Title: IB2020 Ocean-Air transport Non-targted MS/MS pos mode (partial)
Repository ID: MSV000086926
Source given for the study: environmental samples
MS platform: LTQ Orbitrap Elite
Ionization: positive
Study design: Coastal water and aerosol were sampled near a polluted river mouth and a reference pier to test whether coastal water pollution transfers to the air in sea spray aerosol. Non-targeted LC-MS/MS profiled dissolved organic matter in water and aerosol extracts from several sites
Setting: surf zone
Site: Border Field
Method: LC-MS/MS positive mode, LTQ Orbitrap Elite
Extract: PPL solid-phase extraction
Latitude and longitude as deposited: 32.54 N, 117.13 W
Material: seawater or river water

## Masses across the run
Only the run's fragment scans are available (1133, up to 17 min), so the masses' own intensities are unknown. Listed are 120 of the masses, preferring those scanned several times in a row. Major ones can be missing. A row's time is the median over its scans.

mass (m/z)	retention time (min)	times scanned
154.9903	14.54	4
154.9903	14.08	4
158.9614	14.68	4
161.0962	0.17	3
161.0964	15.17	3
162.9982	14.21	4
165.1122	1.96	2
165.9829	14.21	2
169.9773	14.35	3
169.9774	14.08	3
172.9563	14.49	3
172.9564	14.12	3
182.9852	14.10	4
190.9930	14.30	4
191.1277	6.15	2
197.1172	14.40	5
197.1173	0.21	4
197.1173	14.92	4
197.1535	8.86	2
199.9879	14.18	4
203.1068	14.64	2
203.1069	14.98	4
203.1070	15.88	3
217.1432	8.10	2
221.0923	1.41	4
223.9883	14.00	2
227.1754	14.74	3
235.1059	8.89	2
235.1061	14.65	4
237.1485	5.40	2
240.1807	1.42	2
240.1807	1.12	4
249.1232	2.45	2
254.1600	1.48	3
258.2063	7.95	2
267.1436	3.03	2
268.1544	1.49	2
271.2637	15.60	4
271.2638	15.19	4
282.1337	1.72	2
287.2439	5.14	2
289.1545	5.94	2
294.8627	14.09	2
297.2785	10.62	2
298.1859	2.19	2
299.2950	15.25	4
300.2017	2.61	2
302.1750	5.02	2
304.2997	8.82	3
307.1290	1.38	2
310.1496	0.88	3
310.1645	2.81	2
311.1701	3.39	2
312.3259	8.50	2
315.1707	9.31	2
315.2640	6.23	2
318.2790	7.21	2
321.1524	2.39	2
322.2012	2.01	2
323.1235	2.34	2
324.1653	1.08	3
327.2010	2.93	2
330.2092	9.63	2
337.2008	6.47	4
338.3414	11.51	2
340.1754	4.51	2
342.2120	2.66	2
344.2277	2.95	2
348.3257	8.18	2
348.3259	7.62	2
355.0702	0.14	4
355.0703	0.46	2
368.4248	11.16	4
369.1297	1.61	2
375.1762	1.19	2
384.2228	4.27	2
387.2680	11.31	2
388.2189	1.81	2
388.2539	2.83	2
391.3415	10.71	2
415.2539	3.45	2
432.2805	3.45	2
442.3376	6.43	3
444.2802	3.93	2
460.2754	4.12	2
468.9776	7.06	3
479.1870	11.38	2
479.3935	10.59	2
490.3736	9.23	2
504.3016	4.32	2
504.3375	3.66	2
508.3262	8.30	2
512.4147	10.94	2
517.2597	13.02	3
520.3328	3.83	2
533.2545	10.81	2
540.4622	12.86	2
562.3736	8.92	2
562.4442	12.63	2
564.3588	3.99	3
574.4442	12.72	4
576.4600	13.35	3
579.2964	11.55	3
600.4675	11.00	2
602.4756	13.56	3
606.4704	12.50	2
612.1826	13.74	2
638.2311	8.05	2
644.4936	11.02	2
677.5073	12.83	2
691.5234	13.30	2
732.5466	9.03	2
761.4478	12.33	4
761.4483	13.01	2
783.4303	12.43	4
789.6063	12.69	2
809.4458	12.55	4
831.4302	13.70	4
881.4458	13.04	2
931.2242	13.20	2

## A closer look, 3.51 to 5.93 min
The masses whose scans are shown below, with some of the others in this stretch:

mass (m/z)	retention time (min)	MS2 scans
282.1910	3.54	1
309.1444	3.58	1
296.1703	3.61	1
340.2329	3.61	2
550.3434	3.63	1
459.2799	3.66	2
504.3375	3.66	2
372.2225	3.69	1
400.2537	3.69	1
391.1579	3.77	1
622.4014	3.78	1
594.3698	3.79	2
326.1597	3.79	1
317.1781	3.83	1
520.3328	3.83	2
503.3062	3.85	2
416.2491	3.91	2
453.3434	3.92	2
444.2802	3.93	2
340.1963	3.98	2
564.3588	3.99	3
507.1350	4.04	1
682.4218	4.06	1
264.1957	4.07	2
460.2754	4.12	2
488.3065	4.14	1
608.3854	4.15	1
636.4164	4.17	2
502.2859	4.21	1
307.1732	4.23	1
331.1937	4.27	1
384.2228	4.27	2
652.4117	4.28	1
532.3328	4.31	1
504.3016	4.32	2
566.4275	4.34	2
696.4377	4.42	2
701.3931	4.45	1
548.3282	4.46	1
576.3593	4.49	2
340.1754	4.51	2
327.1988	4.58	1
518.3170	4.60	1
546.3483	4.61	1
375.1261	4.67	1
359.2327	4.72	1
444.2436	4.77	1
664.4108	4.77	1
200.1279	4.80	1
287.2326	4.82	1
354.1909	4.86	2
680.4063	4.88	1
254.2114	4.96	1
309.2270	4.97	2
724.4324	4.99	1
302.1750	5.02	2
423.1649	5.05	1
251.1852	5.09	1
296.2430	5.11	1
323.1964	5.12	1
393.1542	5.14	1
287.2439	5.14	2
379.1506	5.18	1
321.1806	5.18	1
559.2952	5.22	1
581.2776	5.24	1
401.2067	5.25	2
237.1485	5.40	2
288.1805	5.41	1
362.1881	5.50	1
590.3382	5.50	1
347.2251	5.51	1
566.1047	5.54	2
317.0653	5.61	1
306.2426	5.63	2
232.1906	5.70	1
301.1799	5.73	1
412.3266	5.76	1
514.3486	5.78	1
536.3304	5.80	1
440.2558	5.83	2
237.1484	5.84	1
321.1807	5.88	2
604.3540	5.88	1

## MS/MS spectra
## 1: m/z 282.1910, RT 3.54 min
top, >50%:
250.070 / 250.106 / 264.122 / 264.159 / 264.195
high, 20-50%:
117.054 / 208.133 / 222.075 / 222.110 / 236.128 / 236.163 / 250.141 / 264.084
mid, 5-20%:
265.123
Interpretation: Ion formula probably C12H28NO6+. This scan alone may not settle the call.

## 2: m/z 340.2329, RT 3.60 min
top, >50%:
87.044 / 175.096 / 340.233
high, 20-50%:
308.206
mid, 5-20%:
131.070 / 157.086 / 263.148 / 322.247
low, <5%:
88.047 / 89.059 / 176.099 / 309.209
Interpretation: Ion formula probably C15H34NO7+. This scan alone may not settle the call. (p = 0.75).
Peak assignments:
  87.044 = C4H7O2+
  89.059 = C4H9O2+
  131.070 = C6H11O3+
  157.086 = C8H13O3+
  175.096 = C8H15O4+
  263.148 = C12H23O6+
  308.206 = C14H30NO6+ (CH4O lost)
  340.233 = precursor

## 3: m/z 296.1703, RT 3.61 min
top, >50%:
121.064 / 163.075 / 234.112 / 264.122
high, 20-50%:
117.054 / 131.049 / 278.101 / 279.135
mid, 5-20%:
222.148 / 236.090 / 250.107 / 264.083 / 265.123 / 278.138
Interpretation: By mass alone: 117.054 C5H9O3+.

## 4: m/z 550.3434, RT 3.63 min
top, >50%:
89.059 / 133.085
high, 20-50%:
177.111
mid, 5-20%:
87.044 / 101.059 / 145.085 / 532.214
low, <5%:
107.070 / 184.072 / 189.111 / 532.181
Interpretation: [M+NH4]+ of C23H48O13; a weak lead is OCCOCCOCCOCC(COCCOCCO)(COCCOCCO)COCCOCCO or something close to it. (p = 0.51).
Peak assignments:
  87.044 = C4H7O2+
  89.059 = C4H9O2+
  101.059 = C5H9O2+
  107.070 = C4H11O3+
  133.085 = C6H13O3+
  145.085 = C7H13O3+
  177.111 = C8H17O4+
  189.111 = C9H17O4+

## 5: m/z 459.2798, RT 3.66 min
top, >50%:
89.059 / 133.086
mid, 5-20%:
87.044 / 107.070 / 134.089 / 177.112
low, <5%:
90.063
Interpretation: [M+H]+ of C20H42O11; best candidate, uncertain: decaethylene glycol, OCCOCCOCCOCCOCCOCCOCCOCCOCCOCCO. (p = 0.70). Likely class: Organooxygen compounds.
Possible structures for C20H42O11 [M+H]+ (probability):
  decaethylene glycol, OCCOCCOCCOCCOCCOCCOCCOCCOCCOCCO: 0.70
  something else: 0.30
Peak assignments:
  87.044 = C4H7O2+
  89.059 = C4H9O2+
  107.070 = C4H11O3+
  133.086 = C6H13O3+
  177.112 = C8H17O4+

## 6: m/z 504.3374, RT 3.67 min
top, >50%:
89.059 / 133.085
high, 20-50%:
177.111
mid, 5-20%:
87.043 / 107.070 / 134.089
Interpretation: [M+NH4]+ of C22H46O11; best candidate, uncertain: CCOCCOCCOCCOCCOCCOCCOCCOCCOCCOCCO. (p = 0.64).
Possible structures for C22H46O11 [M+NH4]+ (probability):
  CCOCCOCCOCCOCCOCCOCCOCCOCCOCCOCCO: 0.64
  OCCOCCOCCOCCOCCCCOCCOCCOCCOCCOCCO: 0.03
  something else: 0.33
Peak assignments:
  87.043 = C4H7O2+
  89.059 = C4H9O2+
  107.070 = C4H11O3+
  133.085 = C6H13O3+
  177.111 = C8H17O4+

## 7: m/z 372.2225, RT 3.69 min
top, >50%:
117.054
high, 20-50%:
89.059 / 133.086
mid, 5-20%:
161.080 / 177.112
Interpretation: Likely COC(=O)COCCOCCOCCOCCOCCOCCO (C15H30O9, [M+NH4]+). (p = 0.73).
Possible structures for C15H30O9 [M+NH4]+ (probability):
  COC(=O)COCCOCCOCCOCCOCCOCCO: 0.73
  O=C(O)CCOCCOCCOCCOCCOCCOCCO: 0.05
  something else: 0.22
Peak assignments:
  89.059 = C4H9O2+
  117.054 = C5H9O3+
  133.086 = C6H13O3+
  161.080 = C7H13O4+
  177.112 = C8H17O4+ (C7H17NO5 lost)

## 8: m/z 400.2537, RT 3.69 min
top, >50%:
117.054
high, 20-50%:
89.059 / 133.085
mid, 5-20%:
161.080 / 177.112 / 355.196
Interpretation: Likely formula C17H34O9 ([M+NH4]+, ion C17H38NO9+). (p = 0.87). Likely class: Carboxylic acids and derivatives.
Possible structures for C17H34O9 [M+NH4]+ (probability):
  CCOCCOCCOCCOCCOCCOCCOCC(=O)OC: 0.50
  CCOC(=O)CCOCCOCCOCCOCCOCCOCCO: 0.14
  something else: 0.36
Peak assignments:
  89.059 = C4H9O2+
  117.054 = C5H9O3+
  133.085 = C6H13O3+
  161.080 = C7H13O4+
  177.112 = C8H17O4+
  355.196 = C15H31O9+ (C2H7N lost)

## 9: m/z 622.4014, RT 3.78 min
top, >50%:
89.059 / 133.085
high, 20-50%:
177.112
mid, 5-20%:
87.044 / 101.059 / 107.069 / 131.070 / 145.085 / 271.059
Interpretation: Likely formula C27H56O14 ([M+NH4]+, ion C27H60NO14+). (p = 0.86).
Possible structures for C27H56O14 [M+NH4]+ (probability):
  COCCOCCOCCOCCOCCOCCOCCOCCOCCOCCOCCOCCOCCO: 0.24
  OCCOCCOCCOCCOCCOCCOCCCOCCOCCOCCOCCOCCOCCO (in silico): 0.04
  CC(COCCOCCOCCOCCOCCOCCO)OCCOCCOCCOCCOCCOCCO (in silico): 0.03
  CC(O)COCCOCCOCCOCCOCCOCCOCCOCCOCCOCCOCCOCCO (in silico): 0.03
  something else: 0.66
Peak assignments:
  87.044 = C4H7O2+
  89.059 = C4H9O2+
  101.059 = C5H9O2+
  107.069 = C4H11O3+
  131.070 = C6H11O3+
  133.085 = C6H13O3+
  145.085 = C7H13O3+
  177.112 = C8H17O4+

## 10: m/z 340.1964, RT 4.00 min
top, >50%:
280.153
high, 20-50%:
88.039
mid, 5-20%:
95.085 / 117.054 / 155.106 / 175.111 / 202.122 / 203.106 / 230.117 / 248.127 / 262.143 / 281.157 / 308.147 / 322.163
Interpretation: Ion formula probably C14H30NO8+. This scan alone may not settle the call.

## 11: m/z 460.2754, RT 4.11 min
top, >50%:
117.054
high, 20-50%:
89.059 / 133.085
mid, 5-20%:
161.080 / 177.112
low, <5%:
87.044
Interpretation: Likely COC(=O)COCCOCCOCCOCCOCCOCCOCCOCCO (C19H38O11, [M+NH4]+). (p = 0.74).
Possible structures for C19H38O11 [M+NH4]+ (probability):
  COC(=O)COCCOCCOCCOCCOCCOCCOCCOCCO: 0.74
  O=C(O)CCOCCOCCOCCOCCOCCOCCOCCOCCO: 0.05
  something else: 0.21
Peak assignments:
  87.044 = C4H7O2+
  89.059 = C4H9O2+
  117.054 = C5H9O3+
  133.085 = C6H13O3+
  161.080 = C7H13O4+
  177.112 = C8H17O4+

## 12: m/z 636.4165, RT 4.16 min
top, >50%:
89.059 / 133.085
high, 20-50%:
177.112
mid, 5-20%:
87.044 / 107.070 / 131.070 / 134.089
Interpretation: Likely formula C28H58O14 ([M+NH4]+, ion C28H62NO14+). (p = 0.94).
Possible structures for C28H58O14 [M+NH4]+ (probability):
  CCOCCOCCOCCOCCOCCOCCOCCOCCOCCOCCOCCOCCOCCO: 0.19
  OCCOCCOCCOCCOCCOCCOCCCCOCCOCCOCCOCCOCCOCCO (in silico): 0.13
  something else: 0.68
Peak assignments:
  87.044 = C4H7O2+
  89.059 = C4H9O2+
  107.070 = C4H11O3+
  131.070 = C6H11O3+
  133.085 = C6H13O3+
  177.112 = C8H17O4+

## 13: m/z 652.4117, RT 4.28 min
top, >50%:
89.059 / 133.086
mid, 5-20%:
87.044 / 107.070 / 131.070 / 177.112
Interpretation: Tentative: HO-PEG14-OH (C28H58O15, [M+NH4]+), O(CCO)CCOCCOCCOCCOCCOCCOCCOCCOCCOCCOCCOCCOCCO, or a close isomer.
Peak assignments:
  87.044 = C4H7O2+
  89.059 = C4H9O2+
  131.070 = C6H11O3+
  133.086 = C6H13O3+
  177.112 = C8H17O4+

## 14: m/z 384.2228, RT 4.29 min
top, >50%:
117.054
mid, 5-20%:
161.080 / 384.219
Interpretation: Likely formula C16H30O9 ([M+NH4]+, ion C16H34NO9+). This scan alone may not settle the call. (p = 0.72).
Possible structures for C16H30O9 [M+NH4]+ (probability):
  CCOC(=O)CCOCCOCCOCCOCCOCC(=O)OC: 0.35
  something else: 0.65
Peak assignments:
  117.054 = C5H9O3+
  161.080 = C7H13O4+
  384.219 = precursor

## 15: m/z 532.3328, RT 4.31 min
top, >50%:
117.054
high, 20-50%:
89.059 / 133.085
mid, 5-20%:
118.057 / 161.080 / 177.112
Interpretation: Likely formula C23H46O12 ([M+NH4]+, ion C23H50NO12+). (p = 0.99).
Peak assignments:
  89.059 = C4H9O2+
  117.054 = C5H9O3+
  133.085 = C6H13O3+
  161.080 = C7H13O4+
  177.112 = C8H17O4+

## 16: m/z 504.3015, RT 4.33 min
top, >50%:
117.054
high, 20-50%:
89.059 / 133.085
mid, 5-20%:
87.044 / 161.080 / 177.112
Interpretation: Likely COC(=O)COCCOCCOCCOCCOCCOCCOCCOCCOCCO (C21H42O12, [M+NH4]+). (p = 0.79).
Possible structures for C21H42O12 [M+NH4]+ (probability):
  COC(=O)COCCOCCOCCOCCOCCOCCOCCOCCOCCO: 0.79
  something else: 0.21
Peak assignments:
  87.044 = C4H7O2+
  89.059 = C4H9O2+
  117.054 = C5H9O3+
  133.085 = C6H13O3+
  161.080 = C7H13O4+
  177.112 = C8H17O4+

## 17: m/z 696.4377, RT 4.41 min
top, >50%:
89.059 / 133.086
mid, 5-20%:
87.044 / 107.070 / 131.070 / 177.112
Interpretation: Likely HO-PEG15-OH, OCCOCCOCCOCCOCCOCCOCCOCCOCCOCCOCCOCCOCCOCCOCCO (C30H62O16, [M+NH4]+). (p = 0.89). Likely class: Organooxygen compounds.
Possible structures for C30H62O16 [M+NH4]+ (probability):
  HO-PEG15-OH, OCCOCCOCCOCCOCCOCCOCCOCCOCCOCCOCCOCCOCCOCCOCCO: 0.89
  something else: 0.11
Peak assignments:
  87.044 = C4H7O2+
  89.059 = C4H9O2+
  107.070 = C4H11O3+
  131.070 = C6H11O3+
  133.086 = C6H13O3+
  177.112 = C8H17O4+

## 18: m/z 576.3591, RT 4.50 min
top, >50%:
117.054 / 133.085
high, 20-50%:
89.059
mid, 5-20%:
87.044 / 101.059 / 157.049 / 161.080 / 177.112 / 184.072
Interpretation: Likely formula C25H50O13 ([M+NH4]+, ion C25H54NO13+). (p = 0.97).
Possible structures for C25H50O13 [M+NH4]+ (probability):
  CCOCCOCCOCCOCCOCCOCCOCCOCCOCCOCCOCC(=O)OC: 0.29
  CCOC(=O)CCOCCOCCOCCOCCOCCOCCOCCOCCOCCOCCO: 0.06
  something else: 0.65
Peak assignments:
  87.044 = C4H7O2+
  89.059 = C4H9O2+
  101.059 = C5H9O2+
  117.054 = C5H9O3+
  133.085 = C6H13O3+
  157.049 = C7H9O4+
  161.080 = C7H13O4+
  177.112 = C8H17O4+

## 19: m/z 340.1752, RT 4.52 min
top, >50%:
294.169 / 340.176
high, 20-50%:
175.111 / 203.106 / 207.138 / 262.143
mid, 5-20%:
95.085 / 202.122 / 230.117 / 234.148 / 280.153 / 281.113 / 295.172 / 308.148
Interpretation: Likely formula C17H25NO6 ([M+H]+, ion C17H26NO6+). (p = 0.98).
Peak assignments:
  95.085 = C7H11+
  175.111 = C12H15O+ (C5H11NO5 lost)
  202.122 = C13H16NO+ (C4H10O5 lost)
  203.106 = C13H15O2+ (C4H11NO4 lost)
  207.138 = C13H19O2+ (C4H7NO4 lost)
  230.117 = C14H16NO2+
  234.148 = C14H20NO2+ (C3H6O4 lost)
  262.143 = C15H20NO3+ (C2H6O3 lost)
  280.153 = C15H22NO4+ (C2H4O2 lost)
  294.169 = C16H24NO4+ (CH2O2 lost)
  308.148 = C16H22NO5+ (CH4O lost)
  340.176 = precursor

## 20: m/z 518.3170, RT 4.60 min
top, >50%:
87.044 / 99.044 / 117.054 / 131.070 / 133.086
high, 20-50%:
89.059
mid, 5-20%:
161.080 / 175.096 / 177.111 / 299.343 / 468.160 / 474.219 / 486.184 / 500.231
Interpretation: Likely formula C22H44O12 ([M+NH4]+, ion C22H48NO12+). (p = 0.97).
Possible structures for C22H44O12 [M+NH4]+ (probability):
  COC(=O)CCOCCOCCOCCOCCOCCOCCOCCOCCOCCO: 0.47
  COCCOCCOCCOCCOCCOCCOCCOCCOCCOCCC(=O)O: 0.04
  something else: 0.49
Peak assignments:
  87.044 = C4H7O2+
  89.059 = C4H9O2+
  99.044 = C5H7O2+
  117.054 = C5H9O3+
  131.070 = C6H11O3+
  133.086 = C6H13O3+
  161.080 = C7H13O4+
  175.096 = C8H15O4+
  177.111 = C8H17O4+

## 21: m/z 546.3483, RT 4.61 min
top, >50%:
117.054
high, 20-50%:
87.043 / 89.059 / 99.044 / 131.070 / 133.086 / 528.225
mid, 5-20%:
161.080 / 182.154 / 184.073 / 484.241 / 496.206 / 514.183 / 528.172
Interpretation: Likely formula C24H48O12 ([M+NH4]+, ion C24H52NO12+). This scan alone may not settle the call. (p = 0.91).
Possible structures for C24H48O12 [M+NH4]+ (probability):
  CCOCCOCCOCCOCCOCCOCCOCCOCCOCCOCCC(=O)OC: 0.13
  something else: 0.87
Peak assignments:
  87.043 = C4H7O2+
  89.059 = C4H9O2+
  99.044 = C5H7O2+
  117.054 = C5H9O3+
  131.070 = C6H11O3+
  133.086 = C6H13O3+
  161.080 = C7H13O4+
  182.154 = C11H20NO+

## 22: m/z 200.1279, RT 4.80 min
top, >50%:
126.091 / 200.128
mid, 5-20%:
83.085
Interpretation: Likely formula C10H17NO3 ([M+H]+, ion C10H18NO3+). (p = 0.96).
Peak assignments:
  83.085 = C6H11+ (C4H7NO3 lost)
  126.091 = C7H12NO+ (C3H6O2 lost)
  200.128 = precursor

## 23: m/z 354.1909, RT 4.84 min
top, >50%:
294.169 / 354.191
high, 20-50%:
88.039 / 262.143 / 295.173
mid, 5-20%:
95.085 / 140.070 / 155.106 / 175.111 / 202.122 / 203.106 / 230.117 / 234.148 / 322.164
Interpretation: Likely formula C18H27NO6 ([M+H]+, ion C18H28NO6+). (p = 0.95).
Possible structures for C18H27NO6 [M+H]+ (probability):
  COC(=O)CC1C(C(C)=CC=CC(C)C(=O)OC)CNC1C(=O)OC (in silico): 0.14
  something else: 0.86
Peak assignments:
  88.039 = C3H6NO2+
  95.085 = C7H11+
  140.070 = C7H10NO2+
  155.106 = C9H15O2+ (C9H13NO4 lost)
  175.111 = C12H15O+ (C6H13NO5 lost)
  202.122 = C13H16NO+ (C5H12O5 lost)
  203.106 = C13H15O2+ (C5H13NO4 lost)
  234.148 = C14H20NO2+ (C4H8O4 lost)
  262.143 = C15H20NO3+ (C3H8O3 lost)
  294.169 = C16H24NO4+ (C2H4O2 lost)
  322.164 = C17H24NO5+ (CH4O lost)
  354.191 = precursor

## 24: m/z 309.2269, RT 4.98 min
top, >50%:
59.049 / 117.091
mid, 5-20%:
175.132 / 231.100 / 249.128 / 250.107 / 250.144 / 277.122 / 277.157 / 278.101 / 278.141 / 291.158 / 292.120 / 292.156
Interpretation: [M+H]+ of C15H32O6; a weak lead is PPG (5), CC(O)COC(C)COC(C)COC(C)COC(C)CO or something close to it. This scan alone may not settle the call. (p = 0.69).
Possible structures for C15H32O6 [M+H]+ (probability):
  PPG (5), CC(O)COC(C)COC(C)COC(C)COC(C)CO: 0.41
  CC(O)COC(C)COCC(C)OCC(C)OCC(C)O: 0.08
  something else: 0.51
Peak assignments:
  59.049 = C3H7O+
  117.091 = C6H13O2+ (C9H20O4 lost)
  175.132 = C9H19O3+ (C6H14O3 lost)

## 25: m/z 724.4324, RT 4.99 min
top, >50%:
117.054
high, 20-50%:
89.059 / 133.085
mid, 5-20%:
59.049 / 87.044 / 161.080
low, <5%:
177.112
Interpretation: Likely formula C31H62O17 ([M+NH4]+, ion C31H66NO17+). (p = 0.96).
Possible structures for C31H62O17 [M+NH4]+ (probability):
  COC(=O)COCCOCCOCCOCCOCCOCCOCCOCCOCCOCCOCCOCCOCCOCCO: 0.44
  O=C(O)CCOCCOCCOCCOCCOCCOCCOCCOCCOCCOCCOCCOCCOCCOCCO: 0.09
  something else: 0.47
Peak assignments:
  59.049 = C3H7O+
  87.044 = C4H7O2+
  89.059 = C4H9O2+
  117.054 = C5H9O3+
  133.085 = C6H13O3+
  161.080 = C7H13O4+
  177.112 = C8H17O4+

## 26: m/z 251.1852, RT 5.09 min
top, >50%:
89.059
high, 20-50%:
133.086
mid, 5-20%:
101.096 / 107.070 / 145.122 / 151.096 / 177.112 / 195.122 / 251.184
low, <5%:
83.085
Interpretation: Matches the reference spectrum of Tetraethyleneglycol monobutyl ether. Formula C12H26O5, ion [M+H]+, structure C(COCCOCCCC)OCCOCCO.
Peak assignments:
  83.085 = C6H11+
  89.059 = C4H9O2+ (C8H18O3 lost)
  101.096 = C6H13O+ (C6H14O4 lost)
  107.070 = C4H11O3+ (C8H16O2 lost)
  133.086 = C6H13O3+ (C6H14O2 lost)
  145.122 = C8H17O2+ (C4H10O3 lost)
  151.096 = C6H15O4+ (C6H12O lost)
  177.112 = C8H17O4+ (C4H10O lost)
  195.122 = C8H19O5+ (C4H8 lost)
  251.184 = precursor

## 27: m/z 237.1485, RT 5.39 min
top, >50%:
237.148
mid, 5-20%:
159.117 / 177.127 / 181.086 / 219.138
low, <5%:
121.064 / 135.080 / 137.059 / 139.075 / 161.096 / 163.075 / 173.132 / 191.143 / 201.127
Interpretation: Ion formula C14H21O3+; adduct and structure open. (p = 1.00).
Peak assignments:
  121.064 = C8H9O+ (C6H12O2 lost)
  135.080 = C9H11O+ (C5H10O2 lost)
  137.059 = C8H9O2+ (C6H12O lost)
  139.075 = C8H11O2+ (C6H10O lost)
  159.117 = C12H15+ (C2H6O3 lost)
  161.096 = C11H13O+ (C3H8O2 lost)
  163.075 = C10H11O2+ (C4H10O lost)
  173.132 = C13H17+ (CH2O2 + H2O lost)
  177.127 = C12H17O+ (C2H4O2 lost)
  181.086 = C10H13O3+ (C4H8 lost)
  191.143 = C13H19O+ (CH2O2 lost)
  201.127 = C14H17O+ (2 H2O lost)
  219.138 = C14H19O2+ (H2O lost)
  237.148 = precursor

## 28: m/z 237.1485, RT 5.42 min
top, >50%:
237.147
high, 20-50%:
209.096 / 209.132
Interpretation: Ion formula C14H21O3+; adduct and structure open. This scan alone may not settle the call.

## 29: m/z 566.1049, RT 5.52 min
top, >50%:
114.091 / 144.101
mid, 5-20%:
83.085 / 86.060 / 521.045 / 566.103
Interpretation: By mass alone: 144.101 C7H14NO2+, 114.091 C6H12NO+, 86.060 C4H8NO+, 83.085 C6H11+.

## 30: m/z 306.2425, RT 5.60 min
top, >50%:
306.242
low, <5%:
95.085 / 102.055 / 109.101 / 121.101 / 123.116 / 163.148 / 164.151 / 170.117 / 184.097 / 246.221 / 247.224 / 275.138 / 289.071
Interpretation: Ion formula C19H32NO2+; adduct and structure open. This scan alone may not settle the call. (p = 0.97).
Peak assignments:
  95.085 = C7H11+
  102.055 = C4H8NO2+
  109.101 = C8H13+ (C11H19NO2 lost)
  121.101 = C9H13+ (C10H19NO2 lost)
  123.116 = C9H15+ (C10H17NO2 lost)
  163.148 = C12H19+ (C7H13NO2 lost)
  170.117 = C9H16NO2+ (C10H16 lost)
  246.221 = C17H28N+ (C2H4O2 lost)
  306.242 = precursor

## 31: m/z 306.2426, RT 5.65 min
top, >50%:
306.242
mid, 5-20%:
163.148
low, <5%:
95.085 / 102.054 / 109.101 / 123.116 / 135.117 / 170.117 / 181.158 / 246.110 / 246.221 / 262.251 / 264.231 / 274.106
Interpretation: Ion formula C19H32NO2+; adduct and structure open. (p = 0.99).
Peak assignments:
  95.085 = C7H11+
  102.054 = C4H8NO2+
  109.101 = C8H13+ (C11H19NO2 lost)
  123.116 = C9H15+ (C10H17NO2 lost)
  135.117 = C10H15+ (C9H17NO2 lost)
  163.148 = C12H19+ (C7H13NO2 lost)
  170.117 = C9H16NO2+ (C10H16 lost)
  181.158 = C12H21O+ (C7H11NO lost)
  246.221 = C17H28N+ (C2H4O2 lost)
  262.251 = C18H32N+ (CO2 lost)
  264.231 = C17H30NO+ (C2H2O lost)
  306.242 = precursor

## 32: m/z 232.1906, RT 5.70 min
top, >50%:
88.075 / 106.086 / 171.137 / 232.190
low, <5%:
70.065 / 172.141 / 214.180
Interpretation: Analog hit: Lauryl diethanolamide | CCCCCCCCCCCC(=O)N(CCO)CCO | [M+H]+ | delta -56.0626 | -C4H8. 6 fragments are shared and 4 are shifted. So [M+H]+ of C12H25NO3. Most simply C4H8 fewer (shorter chain), position undetermined. The formula is firmer than the structure.
Peak assignments:
  70.065 = C4H8N+ (C8H18O3 lost)
  88.075 = C4H10NO+ (C8H16O2 lost)
  106.086 = C4H12NO2+ (C8H14O lost)
  171.137 = C10H19O2+ (C2H7NO lost)
  214.180 = C12H24NO2+ (H2O lost)
  232.190 = precursor

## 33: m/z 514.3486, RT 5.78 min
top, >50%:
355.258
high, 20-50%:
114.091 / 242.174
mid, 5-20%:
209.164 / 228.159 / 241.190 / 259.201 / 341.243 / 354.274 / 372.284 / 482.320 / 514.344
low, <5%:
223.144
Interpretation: Likely COC(=O)CCCCCNC(=O)CCCCCNC(=O)CCCCCNC(=O)CCCCC(=O)OC (C26H47N3O7, [M+H]+). (p = 0.74). Likely class: Fatty Acyls.
Possible structures for C26H47N3O7 [M+H]+ (probability):
  COC(=O)CCCCCNC(=O)CCCCCNC(=O)CCCCCNC(=O)CCCCC(=O)OC: 0.74
  something else: 0.26
Peak assignments:
  114.091 = C6H12NO+
  209.164 = C12H21N2O+
  223.144 = C12H19N2O2+
  228.159 = C12H22NO3+
  241.190 = C13H25N2O2+
  242.174 = C13H24NO3+
  259.201 = C13H27N2O3+
  341.243 = C18H33N2O4+ (C8H15NO3 lost)
  354.274 = C19H36N3O3+ (C7H12O4 lost)
  355.258 = C19H35N2O4+ (C7H13NO3 lost)
  372.284 = C19H38N3O4+ (C7H10O3 lost)
  482.320 = C25H44N3O6+ (CH4O lost)
  514.344 = precursor

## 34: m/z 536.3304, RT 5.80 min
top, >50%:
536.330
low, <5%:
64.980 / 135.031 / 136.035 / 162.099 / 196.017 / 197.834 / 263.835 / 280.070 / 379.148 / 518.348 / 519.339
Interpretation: Elutes with scan 33, and the two masses fit one molecule, C26H47N3O7, as [M+H]+ there and [M+Na]+ here. The ion is then C26H47N3NaO7+.

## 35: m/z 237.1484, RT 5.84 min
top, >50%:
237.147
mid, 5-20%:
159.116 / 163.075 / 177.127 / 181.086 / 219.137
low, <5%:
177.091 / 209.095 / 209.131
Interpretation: Ion formula C14H21O3+; adduct and structure open. (p = 1.00).
Peak assignments:
  159.116 = C12H15+ (C2H6O3 lost)
  163.075 = C10H11O2+ (C4H10O lost)
  177.091 = C11H13O2+ (C3H8O lost)
  177.127 = C12H17O+ (C2H4O2 lost)
  181.086 = C10H13O3+ (C4H8 lost)
  219.137 = C14H19O2+ (H2O lost)
  237.147 = precursor

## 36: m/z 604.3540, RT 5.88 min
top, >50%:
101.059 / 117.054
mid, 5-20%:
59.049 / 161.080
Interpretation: Ion formula probably C26H54NO14+. (p = 0.54).
Peak assignments:
  59.049 = C3H7O+
  101.059 = C5H9O2+
  117.054 = C5H9O3+
  161.080 = C7H13O4+

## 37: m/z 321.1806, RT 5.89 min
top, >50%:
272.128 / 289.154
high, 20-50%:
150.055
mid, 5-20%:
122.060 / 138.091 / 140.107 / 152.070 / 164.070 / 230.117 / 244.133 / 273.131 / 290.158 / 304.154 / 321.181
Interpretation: Likely formula C17H24N2O4 ([M+H]+, ion C17H25N2O4+). (p = 0.86).
Peak assignments:
  122.060 = C7H8NO+ (C10H17NO3 lost)
  138.091 = C8H12NO+ (C9H13NO3 lost)
  140.107 = C8H14NO+ (C9H11NO3 lost)
  150.055 = C8H8NO2+ (C9H17NO2 lost)
  152.070 = C8H10NO2+ (C9H15NO2 lost)
  164.070 = C9H10NO2+ (C8H15NO2 lost)
  230.117 = C14H16NO2+ (C3H9NO2 lost)
  244.133 = C15H18NO2+ (C2H7NO2 lost)
  272.128 = C16H18NO3+
  289.154 = C16H21N2O3+ (CH4O lost)
  304.154 = C17H22NO4+ (NH3 lost)
  321.181 = precursor

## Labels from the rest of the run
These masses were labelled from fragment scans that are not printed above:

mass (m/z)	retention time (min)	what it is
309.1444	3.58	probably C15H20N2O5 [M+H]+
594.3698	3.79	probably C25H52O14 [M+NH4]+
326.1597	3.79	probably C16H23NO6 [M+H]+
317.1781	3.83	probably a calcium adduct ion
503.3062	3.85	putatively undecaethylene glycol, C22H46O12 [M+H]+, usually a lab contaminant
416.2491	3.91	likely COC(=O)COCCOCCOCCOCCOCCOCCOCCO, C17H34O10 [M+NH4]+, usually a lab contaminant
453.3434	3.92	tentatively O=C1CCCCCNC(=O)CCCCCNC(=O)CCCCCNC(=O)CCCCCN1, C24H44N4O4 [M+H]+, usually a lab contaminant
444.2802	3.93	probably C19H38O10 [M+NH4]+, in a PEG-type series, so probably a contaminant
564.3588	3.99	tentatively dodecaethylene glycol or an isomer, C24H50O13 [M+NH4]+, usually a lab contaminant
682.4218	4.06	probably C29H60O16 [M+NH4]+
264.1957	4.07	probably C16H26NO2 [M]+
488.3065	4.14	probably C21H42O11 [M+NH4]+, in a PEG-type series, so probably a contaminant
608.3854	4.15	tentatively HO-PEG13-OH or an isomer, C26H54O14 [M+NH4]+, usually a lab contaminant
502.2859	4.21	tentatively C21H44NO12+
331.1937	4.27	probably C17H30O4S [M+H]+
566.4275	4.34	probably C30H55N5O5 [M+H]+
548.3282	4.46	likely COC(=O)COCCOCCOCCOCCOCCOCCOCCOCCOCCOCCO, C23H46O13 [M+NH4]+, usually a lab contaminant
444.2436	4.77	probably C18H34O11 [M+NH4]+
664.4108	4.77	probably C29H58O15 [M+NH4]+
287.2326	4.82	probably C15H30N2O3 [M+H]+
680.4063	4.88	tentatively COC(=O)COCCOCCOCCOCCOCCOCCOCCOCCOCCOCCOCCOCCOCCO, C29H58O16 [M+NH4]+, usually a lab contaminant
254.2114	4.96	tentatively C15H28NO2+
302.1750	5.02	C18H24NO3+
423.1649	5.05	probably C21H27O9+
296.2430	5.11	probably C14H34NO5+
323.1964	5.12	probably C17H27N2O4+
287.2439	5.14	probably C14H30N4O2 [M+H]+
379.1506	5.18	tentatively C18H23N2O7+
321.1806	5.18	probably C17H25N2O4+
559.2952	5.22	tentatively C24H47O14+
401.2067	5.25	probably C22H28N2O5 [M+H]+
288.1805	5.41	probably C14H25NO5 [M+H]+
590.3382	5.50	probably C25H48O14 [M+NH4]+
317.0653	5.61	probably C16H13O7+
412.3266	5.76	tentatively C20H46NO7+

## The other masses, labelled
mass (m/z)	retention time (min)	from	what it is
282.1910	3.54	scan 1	tentatively C12H28NO6+
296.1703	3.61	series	probably a PEG-type polymer or detergent, one of a series with steps of C2H4O
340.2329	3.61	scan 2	tentatively C15H34NO7+
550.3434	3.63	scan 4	tentatively OCCOCCOCCOCC(COCCOCCO)(COCCOCCO)COCCOCCO or an isomer, C23H48O13 [M+NH4]+, usually a lab contaminant
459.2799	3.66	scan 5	tentatively decaethylene glycol, C20H42O11 [M+H]+, usually a lab contaminant
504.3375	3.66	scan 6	tentatively CCOCCOCCOCCOCCOCCOCCOCCOCCOCCOCCO, C22H46O11 [M+NH4]+, usually a lab contaminant
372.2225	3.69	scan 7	likely COC(=O)COCCOCCOCCOCCOCCOCCO, C15H30O9 [M+NH4]+, usually a lab contaminant
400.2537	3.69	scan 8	probably C17H34O9 [M+NH4]+, in a PEG-type series, so probably a contaminant
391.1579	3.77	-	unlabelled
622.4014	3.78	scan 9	probably C27H56O14 [M+NH4]+
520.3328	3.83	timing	probably [M+NH4]+ of the molecule that gives 503.3062 (putatively undecaethylene glycol), usually a lab contaminant
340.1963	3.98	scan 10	tentatively C14H30NO8+, in a PEG-type series, so probably a contaminant
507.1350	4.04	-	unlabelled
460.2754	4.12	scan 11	likely COC(=O)COCCOCCOCCOCCOCCOCCOCCOCCO, C19H38O11 [M+NH4]+, usually a lab contaminant
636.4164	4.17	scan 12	probably C28H58O14 [M+NH4]+, in a PEG-type series, so probably a contaminant
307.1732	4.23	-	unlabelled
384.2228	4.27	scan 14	probably C16H30O9 [M+NH4]+, in a PEG-type series, so probably a contaminant
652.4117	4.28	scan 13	tentatively HO-PEG14-OH or an isomer, C28H58O15 [M+NH4]+, usually a lab contaminant
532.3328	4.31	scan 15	probably C23H46O12 [M+NH4]+, in a PEG-type series, so probably a contaminant
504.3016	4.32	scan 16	likely COC(=O)COCCOCCOCCOCCOCCOCCOCCOCCOCCO, C21H42O12 [M+NH4]+, usually a lab contaminant
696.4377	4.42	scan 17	likely HO-PEG15-OH, C30H62O16 [M+NH4]+, usually a lab contaminant
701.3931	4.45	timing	probably [M+Na]+ of the molecule that gives 696.4377 (likely HO-PEG15-OH), usually a lab contaminant
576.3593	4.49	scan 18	probably C25H50O13 [M+NH4]+, in a PEG-type series, so probably a contaminant
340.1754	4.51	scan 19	probably C17H25NO6 [M+H]+
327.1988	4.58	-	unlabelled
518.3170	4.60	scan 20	probably C22H44O12 [M+NH4]+
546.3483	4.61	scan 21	probably C24H48O12 [M+NH4]+
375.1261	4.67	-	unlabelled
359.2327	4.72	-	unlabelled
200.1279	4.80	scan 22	probably C10H17NO3 [M+H]+
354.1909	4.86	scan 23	probably C18H27NO6 [M+H]+
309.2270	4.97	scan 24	tentatively PPG (5) or an isomer, C15H32O6 [M+H]+, usually a lab contaminant
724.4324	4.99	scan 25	probably C31H62O17 [M+NH4]+, in a PEG-type series, so probably a contaminant
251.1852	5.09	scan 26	putatively Tetraethyleneglycol monobutyl ether, C12H26O5 [M+H]+, usually a lab contaminant
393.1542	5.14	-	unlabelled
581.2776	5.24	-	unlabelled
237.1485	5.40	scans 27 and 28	C14H21O3+
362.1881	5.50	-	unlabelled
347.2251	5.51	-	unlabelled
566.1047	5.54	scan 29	unlabelled
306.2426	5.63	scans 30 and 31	probably C19H32NO2+
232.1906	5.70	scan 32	probably C12H25NO3 [M+H]+
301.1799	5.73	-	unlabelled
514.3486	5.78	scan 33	likely COC(=O)CCCCCNC(=O)CCCCCNC(=O)CCCCCNC(=O)CCCCC(=O)OC, C26H47N3O7 [M+H]+, usually a lab contaminant
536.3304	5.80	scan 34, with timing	probably [M+Na]+ of the molecule that gives 514.3486 (C26H47N3O7), usually a lab contaminant
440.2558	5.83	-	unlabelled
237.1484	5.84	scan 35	C14H21O3+
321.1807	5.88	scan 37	probably C17H24N2O4 [M+H]+
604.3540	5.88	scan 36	tentatively C26H54NO14+

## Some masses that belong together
- At 3.85 min, 2 masses probably come from one molecule, putatively undecaethylene glycol (C22H46O12), usually a lab contaminant: 503.3062 [M+H]+ and 520.3328 [M+NH4]+.
- At 4.42 min, 2 masses probably come from one molecule, likely HO-PEG15-OH (C30H62O16), usually a lab contaminant: 696.4377 [M+NH4]+ and 701.3931 [M+Na]+.
- At 5.78 min, 2 masses probably come from one molecule, likely COC(=O)CCCCCNC(=O)CCCCCNC(=O)CCCCCNC(=O)CCCCC(=O)OC (C26H47N3O7), usually a lab contaminant: 514.3486 [M+H]+ and 536.3304 [M+Na]+.